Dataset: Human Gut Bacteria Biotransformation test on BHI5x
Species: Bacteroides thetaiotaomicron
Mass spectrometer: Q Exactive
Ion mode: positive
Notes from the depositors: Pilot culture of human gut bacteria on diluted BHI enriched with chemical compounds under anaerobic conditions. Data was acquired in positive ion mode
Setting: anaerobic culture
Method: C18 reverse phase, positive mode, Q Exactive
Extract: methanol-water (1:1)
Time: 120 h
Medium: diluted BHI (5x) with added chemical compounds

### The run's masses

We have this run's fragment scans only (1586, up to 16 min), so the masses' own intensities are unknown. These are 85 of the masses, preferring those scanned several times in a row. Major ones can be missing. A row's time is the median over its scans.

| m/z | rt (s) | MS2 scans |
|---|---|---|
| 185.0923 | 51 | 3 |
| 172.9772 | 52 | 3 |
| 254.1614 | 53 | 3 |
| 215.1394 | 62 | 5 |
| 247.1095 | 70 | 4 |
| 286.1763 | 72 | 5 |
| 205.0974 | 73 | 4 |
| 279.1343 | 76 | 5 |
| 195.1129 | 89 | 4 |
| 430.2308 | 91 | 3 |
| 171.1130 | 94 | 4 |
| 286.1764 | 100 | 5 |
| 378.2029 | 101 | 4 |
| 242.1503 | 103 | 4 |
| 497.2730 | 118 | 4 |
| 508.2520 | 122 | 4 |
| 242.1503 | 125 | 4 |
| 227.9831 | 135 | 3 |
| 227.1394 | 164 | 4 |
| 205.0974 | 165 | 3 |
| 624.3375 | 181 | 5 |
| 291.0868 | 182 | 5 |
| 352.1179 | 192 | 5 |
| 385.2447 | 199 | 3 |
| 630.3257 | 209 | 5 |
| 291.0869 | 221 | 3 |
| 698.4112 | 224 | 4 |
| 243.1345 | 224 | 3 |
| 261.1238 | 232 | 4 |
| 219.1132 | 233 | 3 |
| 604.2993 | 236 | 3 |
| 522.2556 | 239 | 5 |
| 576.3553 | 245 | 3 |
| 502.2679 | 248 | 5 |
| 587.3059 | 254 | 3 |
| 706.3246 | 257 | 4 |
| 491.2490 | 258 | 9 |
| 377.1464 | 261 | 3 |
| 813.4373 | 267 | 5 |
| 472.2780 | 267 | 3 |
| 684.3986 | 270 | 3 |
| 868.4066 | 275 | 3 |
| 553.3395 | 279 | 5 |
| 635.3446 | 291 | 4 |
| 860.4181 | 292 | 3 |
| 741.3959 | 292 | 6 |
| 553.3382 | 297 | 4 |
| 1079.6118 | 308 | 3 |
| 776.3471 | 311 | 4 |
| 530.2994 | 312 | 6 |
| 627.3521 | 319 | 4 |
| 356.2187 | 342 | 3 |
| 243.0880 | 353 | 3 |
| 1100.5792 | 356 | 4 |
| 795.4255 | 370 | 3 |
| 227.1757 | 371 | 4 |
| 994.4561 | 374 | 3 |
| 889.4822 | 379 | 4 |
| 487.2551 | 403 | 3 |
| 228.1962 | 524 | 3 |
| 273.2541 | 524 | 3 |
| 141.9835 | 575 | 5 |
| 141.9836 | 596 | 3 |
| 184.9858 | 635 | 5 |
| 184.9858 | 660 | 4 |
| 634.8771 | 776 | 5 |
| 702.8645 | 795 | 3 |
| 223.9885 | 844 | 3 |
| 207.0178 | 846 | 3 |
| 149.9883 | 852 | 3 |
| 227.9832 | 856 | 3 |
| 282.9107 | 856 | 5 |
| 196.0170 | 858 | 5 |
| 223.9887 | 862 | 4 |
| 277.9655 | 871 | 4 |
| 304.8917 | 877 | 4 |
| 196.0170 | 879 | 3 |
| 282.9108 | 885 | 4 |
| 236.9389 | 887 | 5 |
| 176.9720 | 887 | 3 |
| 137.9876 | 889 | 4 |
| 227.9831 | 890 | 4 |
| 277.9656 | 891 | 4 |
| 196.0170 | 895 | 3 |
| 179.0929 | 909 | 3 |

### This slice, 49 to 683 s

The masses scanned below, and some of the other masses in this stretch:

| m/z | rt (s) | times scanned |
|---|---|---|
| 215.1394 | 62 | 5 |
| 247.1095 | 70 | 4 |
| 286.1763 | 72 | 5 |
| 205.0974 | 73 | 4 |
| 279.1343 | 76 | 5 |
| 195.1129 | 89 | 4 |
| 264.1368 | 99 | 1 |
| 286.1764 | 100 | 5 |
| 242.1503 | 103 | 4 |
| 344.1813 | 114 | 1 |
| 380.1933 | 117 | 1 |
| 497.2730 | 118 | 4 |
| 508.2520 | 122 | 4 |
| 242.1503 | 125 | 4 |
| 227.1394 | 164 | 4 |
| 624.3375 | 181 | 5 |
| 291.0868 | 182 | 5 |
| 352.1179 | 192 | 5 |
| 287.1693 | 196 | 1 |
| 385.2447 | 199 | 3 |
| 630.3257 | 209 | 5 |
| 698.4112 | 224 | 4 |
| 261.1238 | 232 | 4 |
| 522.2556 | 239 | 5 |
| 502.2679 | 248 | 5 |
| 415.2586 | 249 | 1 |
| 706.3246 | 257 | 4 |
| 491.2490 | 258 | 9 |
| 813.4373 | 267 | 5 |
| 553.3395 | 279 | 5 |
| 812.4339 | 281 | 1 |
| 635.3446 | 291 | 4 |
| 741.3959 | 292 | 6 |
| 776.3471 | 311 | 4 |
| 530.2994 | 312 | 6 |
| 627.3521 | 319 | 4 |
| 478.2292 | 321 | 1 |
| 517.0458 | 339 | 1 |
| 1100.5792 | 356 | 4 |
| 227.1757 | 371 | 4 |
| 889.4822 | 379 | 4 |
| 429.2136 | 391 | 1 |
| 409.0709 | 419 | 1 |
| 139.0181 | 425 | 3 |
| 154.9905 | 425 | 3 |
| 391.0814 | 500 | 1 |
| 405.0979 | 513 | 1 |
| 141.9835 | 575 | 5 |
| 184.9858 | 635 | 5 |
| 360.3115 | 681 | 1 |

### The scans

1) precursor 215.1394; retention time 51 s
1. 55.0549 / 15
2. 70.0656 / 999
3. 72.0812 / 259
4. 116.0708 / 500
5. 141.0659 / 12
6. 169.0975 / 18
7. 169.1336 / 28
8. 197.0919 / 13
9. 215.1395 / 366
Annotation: Ion C10H19N2O3+, likely [M+H]+ of C10H18N2O3; structure open. Confidence 0.99. Likely class: Carboxylic acids and derivatives.
Chance of each structure for C10H18N2O3 [M+H]+:
- H-Pro-Val-OH, CC(C)C(NC(=O)C1CCCN1)C(=O)O, p=0.11
- not listed, p=0.89
Peak assignments:
- 70.0656 = C4H8N+
- 72.0812 = C4H10N+
- 116.0708 = C5H10NO2+ (loss of C5H9NO)
- 215.1395 = C10H19N2O3+ (precursor)

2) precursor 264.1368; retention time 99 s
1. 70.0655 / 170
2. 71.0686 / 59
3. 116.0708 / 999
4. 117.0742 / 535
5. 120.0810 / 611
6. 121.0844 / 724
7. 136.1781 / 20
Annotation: By mass alone: 120.0810 C8H10N+, 116.0708 C5H10NO2+, 70.0655 C4H8N+. Often a marker: 120.0810 (phenylalanine immonium), 70.0655 (proline immonium); isomers are possible.

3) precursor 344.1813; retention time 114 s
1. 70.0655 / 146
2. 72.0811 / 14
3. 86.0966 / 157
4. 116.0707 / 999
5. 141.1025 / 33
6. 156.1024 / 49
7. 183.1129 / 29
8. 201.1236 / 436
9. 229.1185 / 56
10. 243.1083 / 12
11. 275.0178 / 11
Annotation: [M+H]+ of C15H25N3O6; a weak lead is Asp-Ile-Pro, CCC(C)C(NC(=O)C(N)CC(=O)O)C(=O)N1CCCC1C(=O)O or something close to it. Confidence 0.58. Likely class: Carboxylic acids and derivatives.
Peak assignments:
- 70.0655 = C4H8N+
- 86.0966 = C5H12N+
- 116.0707 = C5H10NO2+
- 156.1024 = C8H14NO2+
- 201.1236 = C9H17N2O3+
- 229.1185 = C10H17N2O4+

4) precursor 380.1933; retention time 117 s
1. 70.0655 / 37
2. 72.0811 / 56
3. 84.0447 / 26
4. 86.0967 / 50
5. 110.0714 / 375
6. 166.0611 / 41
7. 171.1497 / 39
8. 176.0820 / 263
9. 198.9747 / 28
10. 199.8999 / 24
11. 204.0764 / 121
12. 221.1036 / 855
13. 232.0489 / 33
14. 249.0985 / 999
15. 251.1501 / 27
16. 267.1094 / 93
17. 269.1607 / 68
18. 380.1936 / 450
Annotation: Ion C17H26N5O5+, likely [M+H]+ of C17H25N5O5; structure open. Confidence 0.72.
Peak assignments:
- 72.0811 = C4H10N+
- 86.0967 = C5H12N+
- 110.0714 = C5H8N3+
- 166.0611 = C7H8N3O2+
- 176.0820 = C9H10N3O+
- 204.0764 = C10H10N3O2+
- 221.1036 = C10H13N4O2+
- 249.0985 = C11H13N4O3+
- 267.1094 = C11H15N4O4+
- 269.1607 = C12H21N4O3+
- 380.1936 = C17H26N5O5+ (precursor)

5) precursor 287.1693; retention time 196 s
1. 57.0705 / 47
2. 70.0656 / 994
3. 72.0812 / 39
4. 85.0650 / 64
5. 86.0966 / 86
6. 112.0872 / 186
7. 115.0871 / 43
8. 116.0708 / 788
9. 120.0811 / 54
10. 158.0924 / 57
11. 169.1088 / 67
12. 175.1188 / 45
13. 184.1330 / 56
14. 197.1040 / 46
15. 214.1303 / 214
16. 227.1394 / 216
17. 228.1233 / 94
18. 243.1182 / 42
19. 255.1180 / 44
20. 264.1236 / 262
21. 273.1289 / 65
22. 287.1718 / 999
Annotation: By mass alone: 158.0924 C6H12N3O2+, 116.0708 C5H10NO2+, 86.0966 C5H12N+, 85.0650 C5H9O+, 70.0656 C4H8N+. Often a marker: 70.0656 (proline immonium); isomers are possible.

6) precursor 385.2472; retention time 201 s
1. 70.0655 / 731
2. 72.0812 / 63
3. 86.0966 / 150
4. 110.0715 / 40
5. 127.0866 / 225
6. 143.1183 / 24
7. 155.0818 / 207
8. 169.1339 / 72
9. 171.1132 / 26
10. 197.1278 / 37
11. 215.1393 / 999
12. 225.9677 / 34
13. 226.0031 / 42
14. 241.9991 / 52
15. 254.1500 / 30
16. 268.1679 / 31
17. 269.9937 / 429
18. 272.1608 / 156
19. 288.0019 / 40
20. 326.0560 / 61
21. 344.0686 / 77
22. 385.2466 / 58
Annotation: By mass alone: 169.1339 C9H17N2O+, 155.0818 C7H11N2O2+, 127.0866 C6H11N2O+, 86.0966 C5H12N+, 72.0812 C4H10N+, 70.0655 C4H8N+. Often a marker: 70.0655 (proline immonium); isomers are possible.

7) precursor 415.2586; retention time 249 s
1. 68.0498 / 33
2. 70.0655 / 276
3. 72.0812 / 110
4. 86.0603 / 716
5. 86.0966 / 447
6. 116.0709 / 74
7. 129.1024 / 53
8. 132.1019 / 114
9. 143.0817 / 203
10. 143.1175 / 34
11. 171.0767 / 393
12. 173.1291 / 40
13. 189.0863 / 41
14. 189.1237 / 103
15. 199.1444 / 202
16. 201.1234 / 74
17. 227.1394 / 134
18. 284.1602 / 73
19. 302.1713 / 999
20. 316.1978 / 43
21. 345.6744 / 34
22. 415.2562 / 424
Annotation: By mass alone: 171.0767 C7H11N2O3+, 143.0817 C6H11N2O2+, 132.1019 C6H14NO2+, 129.1024 C6H13N2O+, 116.0709 C5H10NO2+, 86.0966 C5H12N+, 86.0603 C4H8NO+, 72.0812 C4H10N+, 70.0655 C4H8N+. Often a marker: 86.0966 (leucine or isoleucine immonium), 70.0655 (proline immonium); isomers are possible.

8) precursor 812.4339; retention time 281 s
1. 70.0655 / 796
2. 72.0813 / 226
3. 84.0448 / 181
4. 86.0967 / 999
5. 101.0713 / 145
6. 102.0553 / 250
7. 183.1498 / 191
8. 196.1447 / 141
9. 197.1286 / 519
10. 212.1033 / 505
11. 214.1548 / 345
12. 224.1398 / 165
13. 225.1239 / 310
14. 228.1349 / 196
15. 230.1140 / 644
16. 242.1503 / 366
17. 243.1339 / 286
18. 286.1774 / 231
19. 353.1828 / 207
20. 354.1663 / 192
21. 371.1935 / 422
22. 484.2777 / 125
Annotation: By mass alone: 102.0553 C4H8NO2+, 101.0713 C4H9N2O+, 86.0967 C5H12N+, 84.0448 C4H6NO+, 72.0813 C4H10N+, 70.0655 C4H8N+. Often a marker: 86.0967 (leucine or isoleucine immonium), 84.0448 (glutamate or glutamine fragment), 70.0655 (proline immonium); isomers are possible.

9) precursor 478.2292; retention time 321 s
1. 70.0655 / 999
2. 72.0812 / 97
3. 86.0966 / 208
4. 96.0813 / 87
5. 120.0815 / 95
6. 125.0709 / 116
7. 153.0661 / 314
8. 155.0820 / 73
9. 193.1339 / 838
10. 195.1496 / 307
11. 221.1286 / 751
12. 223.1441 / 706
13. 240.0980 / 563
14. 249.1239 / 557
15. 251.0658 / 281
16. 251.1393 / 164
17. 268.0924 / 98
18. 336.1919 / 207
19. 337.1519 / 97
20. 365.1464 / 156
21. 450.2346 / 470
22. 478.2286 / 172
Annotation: Losses from the precursor: CO to 450.2346. By mass alone: 155.0820 C7H11N2O2+, 153.0661 C7H9N2O2+, 125.0709 C6H9N2O+, 96.0813 C6H10N+, 86.0966 C5H12N+, 72.0812 C4H10N+, 70.0655 C4H8N+. Often a marker: 86.0966 (leucine or isoleucine immonium), 70.0655 (proline immonium); isomers are possible.

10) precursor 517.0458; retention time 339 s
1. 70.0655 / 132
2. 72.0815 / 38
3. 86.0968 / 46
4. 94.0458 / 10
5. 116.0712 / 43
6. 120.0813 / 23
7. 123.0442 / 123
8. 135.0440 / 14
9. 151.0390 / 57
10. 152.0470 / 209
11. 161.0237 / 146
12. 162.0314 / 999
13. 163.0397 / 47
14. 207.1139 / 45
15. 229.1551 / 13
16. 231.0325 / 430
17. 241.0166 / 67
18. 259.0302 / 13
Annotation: By mass alone: 123.0442 C7H7O2+, 70.0655 C4H8N+.

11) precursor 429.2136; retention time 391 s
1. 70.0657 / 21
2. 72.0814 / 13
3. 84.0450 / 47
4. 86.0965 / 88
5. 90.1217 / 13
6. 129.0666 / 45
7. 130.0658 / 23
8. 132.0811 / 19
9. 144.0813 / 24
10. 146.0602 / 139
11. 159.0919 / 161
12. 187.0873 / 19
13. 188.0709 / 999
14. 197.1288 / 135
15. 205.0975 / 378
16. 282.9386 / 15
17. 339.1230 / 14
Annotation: Ion C22H29N4O5+, likely [M+H]+ of C22H28N4O5; structure open. Confidence 0.82.
Chance of each structure for C22H28N4O5 [M+H]+:
- CCC(C)C(NC(=O)C1CCC(=O)N1)C(=O)NC(Cc1c[nH]c2ccccc12)C(=O)O (in silico), p=0.14
- not listed, p=0.86
Peak assignments:
- 84.0450 = C4H6NO+
- 86.0965 = C5H12N+
- 129.0666 = C5H9N2O2+
- 146.0602 = C9H8NO+
- 159.0919 = C10H11N2+
- 188.0709 = C11H10NO2+
- 197.1288 = C10H17N2O2+
- 205.0975 = C11H13N2O2+

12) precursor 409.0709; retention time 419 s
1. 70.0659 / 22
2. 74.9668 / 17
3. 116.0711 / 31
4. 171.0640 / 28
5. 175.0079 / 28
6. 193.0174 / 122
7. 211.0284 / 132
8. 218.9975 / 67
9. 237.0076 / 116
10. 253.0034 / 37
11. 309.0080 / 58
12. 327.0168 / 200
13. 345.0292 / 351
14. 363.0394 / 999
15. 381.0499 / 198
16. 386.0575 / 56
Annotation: Unknown.

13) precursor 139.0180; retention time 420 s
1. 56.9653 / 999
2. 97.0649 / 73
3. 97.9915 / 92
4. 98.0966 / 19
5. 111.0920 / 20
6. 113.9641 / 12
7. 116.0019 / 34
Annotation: Likely calcium adduct ion: CaC4H7N2O+. This scan alone may not settle the call. Confidence 0.90.

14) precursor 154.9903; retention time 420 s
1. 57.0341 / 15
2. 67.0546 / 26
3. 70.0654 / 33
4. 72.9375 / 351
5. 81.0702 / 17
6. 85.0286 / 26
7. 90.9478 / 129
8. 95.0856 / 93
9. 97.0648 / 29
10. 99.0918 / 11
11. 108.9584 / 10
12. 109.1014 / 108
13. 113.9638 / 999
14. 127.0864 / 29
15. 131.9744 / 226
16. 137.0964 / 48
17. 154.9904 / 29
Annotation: Reads as inorganic or metal-containing ion. Confidence 0.80.

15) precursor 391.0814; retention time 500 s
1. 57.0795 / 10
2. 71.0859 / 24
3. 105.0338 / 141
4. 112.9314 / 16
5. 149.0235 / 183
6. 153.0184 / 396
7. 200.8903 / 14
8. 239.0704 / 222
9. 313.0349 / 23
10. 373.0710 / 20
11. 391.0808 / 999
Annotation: Tentative formulas, best first: C22H15O7+ 0.71; C14H19N2O9S+ 0.28. Under C22H15O7+: assigned product ions: 373.0710 C22H13O6+, 313.0349 C16H9O7+, 239.0704 C15H11O3+, 153.0184 C7H5O4+, 149.0235 C8H5O3+, 105.0338 C7H5O+.

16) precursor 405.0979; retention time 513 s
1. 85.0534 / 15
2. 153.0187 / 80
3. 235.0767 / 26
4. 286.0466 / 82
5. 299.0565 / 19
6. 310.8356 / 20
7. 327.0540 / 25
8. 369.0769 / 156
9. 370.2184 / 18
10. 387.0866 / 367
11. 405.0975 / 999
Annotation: Ion C23H17O7+, likely [M+H]+ of C23H16O7; structure open. Confidence 0.75.
Peak assignments:
- 153.0187 = C7H5O4+
- 235.0767 = C16H11O2+
- 369.0769 = C23H13O5+ (loss of 2 H2O)
- 387.0866 = C23H15O6+ (loss of H2O)
- 405.0975 = C23H17O7+ (precursor)

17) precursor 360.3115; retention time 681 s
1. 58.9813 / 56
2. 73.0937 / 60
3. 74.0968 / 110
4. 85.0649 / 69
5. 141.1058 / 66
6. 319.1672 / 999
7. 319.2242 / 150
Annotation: By mass alone: 85.0649 C5H9O+, 74.0968 C4H12N+.

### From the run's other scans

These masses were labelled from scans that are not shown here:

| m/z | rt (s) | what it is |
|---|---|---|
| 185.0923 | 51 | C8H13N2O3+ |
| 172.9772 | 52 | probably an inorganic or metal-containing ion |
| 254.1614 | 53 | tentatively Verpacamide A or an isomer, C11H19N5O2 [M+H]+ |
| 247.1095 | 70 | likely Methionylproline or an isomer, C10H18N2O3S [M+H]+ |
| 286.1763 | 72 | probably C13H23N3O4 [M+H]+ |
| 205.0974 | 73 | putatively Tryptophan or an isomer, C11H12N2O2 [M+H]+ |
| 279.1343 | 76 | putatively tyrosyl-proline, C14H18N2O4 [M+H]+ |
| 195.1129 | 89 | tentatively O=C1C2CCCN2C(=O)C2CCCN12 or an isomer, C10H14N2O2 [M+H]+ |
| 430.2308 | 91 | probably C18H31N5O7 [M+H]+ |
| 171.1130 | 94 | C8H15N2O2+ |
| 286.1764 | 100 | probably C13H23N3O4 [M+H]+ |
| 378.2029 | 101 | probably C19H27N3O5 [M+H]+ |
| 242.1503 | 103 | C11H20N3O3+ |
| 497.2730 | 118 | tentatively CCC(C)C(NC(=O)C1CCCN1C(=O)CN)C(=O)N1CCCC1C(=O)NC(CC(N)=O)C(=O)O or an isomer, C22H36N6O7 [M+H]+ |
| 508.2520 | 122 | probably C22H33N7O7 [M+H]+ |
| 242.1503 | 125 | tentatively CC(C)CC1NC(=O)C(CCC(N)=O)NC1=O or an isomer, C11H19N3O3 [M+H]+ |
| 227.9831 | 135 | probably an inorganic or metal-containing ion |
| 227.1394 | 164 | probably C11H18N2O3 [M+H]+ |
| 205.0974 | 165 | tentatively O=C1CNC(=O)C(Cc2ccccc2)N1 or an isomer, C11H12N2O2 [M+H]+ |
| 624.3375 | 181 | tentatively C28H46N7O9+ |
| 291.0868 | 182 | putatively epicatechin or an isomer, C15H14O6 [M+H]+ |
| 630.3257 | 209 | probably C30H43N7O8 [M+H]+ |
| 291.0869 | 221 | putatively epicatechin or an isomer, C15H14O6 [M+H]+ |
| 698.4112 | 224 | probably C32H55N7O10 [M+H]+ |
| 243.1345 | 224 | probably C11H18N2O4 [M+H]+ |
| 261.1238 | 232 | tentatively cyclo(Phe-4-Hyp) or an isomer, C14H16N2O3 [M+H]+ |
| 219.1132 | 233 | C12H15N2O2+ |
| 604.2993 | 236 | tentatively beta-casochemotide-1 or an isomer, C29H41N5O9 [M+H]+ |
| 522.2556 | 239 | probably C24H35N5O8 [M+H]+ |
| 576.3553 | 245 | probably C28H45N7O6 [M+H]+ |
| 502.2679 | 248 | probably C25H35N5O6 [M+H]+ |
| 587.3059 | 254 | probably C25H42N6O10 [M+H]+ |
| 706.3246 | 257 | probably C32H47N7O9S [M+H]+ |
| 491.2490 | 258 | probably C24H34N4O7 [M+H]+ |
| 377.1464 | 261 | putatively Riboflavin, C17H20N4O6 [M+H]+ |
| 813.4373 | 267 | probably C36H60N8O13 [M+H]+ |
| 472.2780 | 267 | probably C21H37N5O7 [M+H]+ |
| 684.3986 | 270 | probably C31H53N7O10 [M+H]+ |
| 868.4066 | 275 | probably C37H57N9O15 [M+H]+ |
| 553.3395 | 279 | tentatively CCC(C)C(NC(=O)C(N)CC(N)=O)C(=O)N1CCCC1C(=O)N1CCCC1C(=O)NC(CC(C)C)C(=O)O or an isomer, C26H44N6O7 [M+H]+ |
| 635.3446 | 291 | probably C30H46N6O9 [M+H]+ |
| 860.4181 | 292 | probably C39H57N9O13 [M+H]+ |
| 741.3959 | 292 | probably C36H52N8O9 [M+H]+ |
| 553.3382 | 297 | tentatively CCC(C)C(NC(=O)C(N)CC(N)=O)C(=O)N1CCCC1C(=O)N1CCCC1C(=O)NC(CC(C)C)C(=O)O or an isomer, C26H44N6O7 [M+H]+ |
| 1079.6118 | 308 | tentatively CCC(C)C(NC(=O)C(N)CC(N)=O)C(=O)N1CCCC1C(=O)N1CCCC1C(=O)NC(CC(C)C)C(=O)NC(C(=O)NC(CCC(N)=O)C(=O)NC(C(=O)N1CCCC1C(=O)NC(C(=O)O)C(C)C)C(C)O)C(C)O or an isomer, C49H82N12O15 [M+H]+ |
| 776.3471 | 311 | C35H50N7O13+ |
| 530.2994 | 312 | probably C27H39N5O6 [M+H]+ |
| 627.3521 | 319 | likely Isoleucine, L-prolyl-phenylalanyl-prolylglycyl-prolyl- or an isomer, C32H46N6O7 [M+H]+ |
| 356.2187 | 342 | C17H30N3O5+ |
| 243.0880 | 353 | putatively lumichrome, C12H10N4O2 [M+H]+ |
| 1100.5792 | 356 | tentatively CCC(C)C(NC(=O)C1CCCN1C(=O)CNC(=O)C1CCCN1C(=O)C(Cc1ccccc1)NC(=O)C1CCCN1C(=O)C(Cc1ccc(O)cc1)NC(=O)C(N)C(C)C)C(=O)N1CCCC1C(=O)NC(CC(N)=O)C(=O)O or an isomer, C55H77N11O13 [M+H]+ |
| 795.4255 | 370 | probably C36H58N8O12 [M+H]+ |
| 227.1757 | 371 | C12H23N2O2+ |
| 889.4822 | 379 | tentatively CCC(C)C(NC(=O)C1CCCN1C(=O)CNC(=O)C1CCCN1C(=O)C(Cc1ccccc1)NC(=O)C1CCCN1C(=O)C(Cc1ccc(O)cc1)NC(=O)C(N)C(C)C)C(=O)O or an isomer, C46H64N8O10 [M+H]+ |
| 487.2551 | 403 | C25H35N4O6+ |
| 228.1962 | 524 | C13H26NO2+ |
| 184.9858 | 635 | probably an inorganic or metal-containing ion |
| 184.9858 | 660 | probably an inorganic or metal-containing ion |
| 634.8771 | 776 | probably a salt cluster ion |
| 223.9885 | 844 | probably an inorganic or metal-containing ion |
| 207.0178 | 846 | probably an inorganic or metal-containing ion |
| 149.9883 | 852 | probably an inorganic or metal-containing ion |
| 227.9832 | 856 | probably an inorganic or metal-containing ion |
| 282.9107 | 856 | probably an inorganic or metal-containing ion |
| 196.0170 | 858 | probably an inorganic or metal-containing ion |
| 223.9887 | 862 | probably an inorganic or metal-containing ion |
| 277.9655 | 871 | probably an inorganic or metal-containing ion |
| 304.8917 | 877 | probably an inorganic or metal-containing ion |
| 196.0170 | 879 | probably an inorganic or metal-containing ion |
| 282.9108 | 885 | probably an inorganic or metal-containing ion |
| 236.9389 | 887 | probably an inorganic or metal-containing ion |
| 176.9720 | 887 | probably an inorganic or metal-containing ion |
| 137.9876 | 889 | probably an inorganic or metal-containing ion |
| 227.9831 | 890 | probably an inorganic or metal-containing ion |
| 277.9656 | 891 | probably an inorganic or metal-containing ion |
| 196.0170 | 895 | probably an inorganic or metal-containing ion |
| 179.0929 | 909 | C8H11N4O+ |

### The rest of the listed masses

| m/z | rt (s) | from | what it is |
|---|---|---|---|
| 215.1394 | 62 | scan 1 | probably C10H18N2O3 [M+H]+ |
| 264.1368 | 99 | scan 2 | unknown |
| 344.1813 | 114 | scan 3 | tentatively Asp-Ile-Pro or an isomer, C15H25N3O6 [M+H]+ |
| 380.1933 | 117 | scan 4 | probably C17H25N5O5 [M+H]+ |
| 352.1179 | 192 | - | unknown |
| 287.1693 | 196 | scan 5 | unknown |
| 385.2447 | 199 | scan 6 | unknown |
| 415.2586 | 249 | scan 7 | unknown |
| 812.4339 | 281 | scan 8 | unknown |
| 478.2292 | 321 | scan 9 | unknown |
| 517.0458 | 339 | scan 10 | unknown |
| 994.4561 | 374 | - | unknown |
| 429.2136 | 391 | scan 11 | probably C22H28N4O5 [M+H]+ |
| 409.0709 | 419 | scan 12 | unknown |
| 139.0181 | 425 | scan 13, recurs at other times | probably a calcium adduct ion (perhaps background, or a peak's tail) |
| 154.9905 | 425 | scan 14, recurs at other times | probably an inorganic or metal-containing ion (perhaps background, or a peak's tail) |
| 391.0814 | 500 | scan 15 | unknown |
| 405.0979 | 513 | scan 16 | probably C23H16O7 [M+H]+ |
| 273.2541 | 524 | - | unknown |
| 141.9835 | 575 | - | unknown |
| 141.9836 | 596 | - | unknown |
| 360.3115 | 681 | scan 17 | unknown |
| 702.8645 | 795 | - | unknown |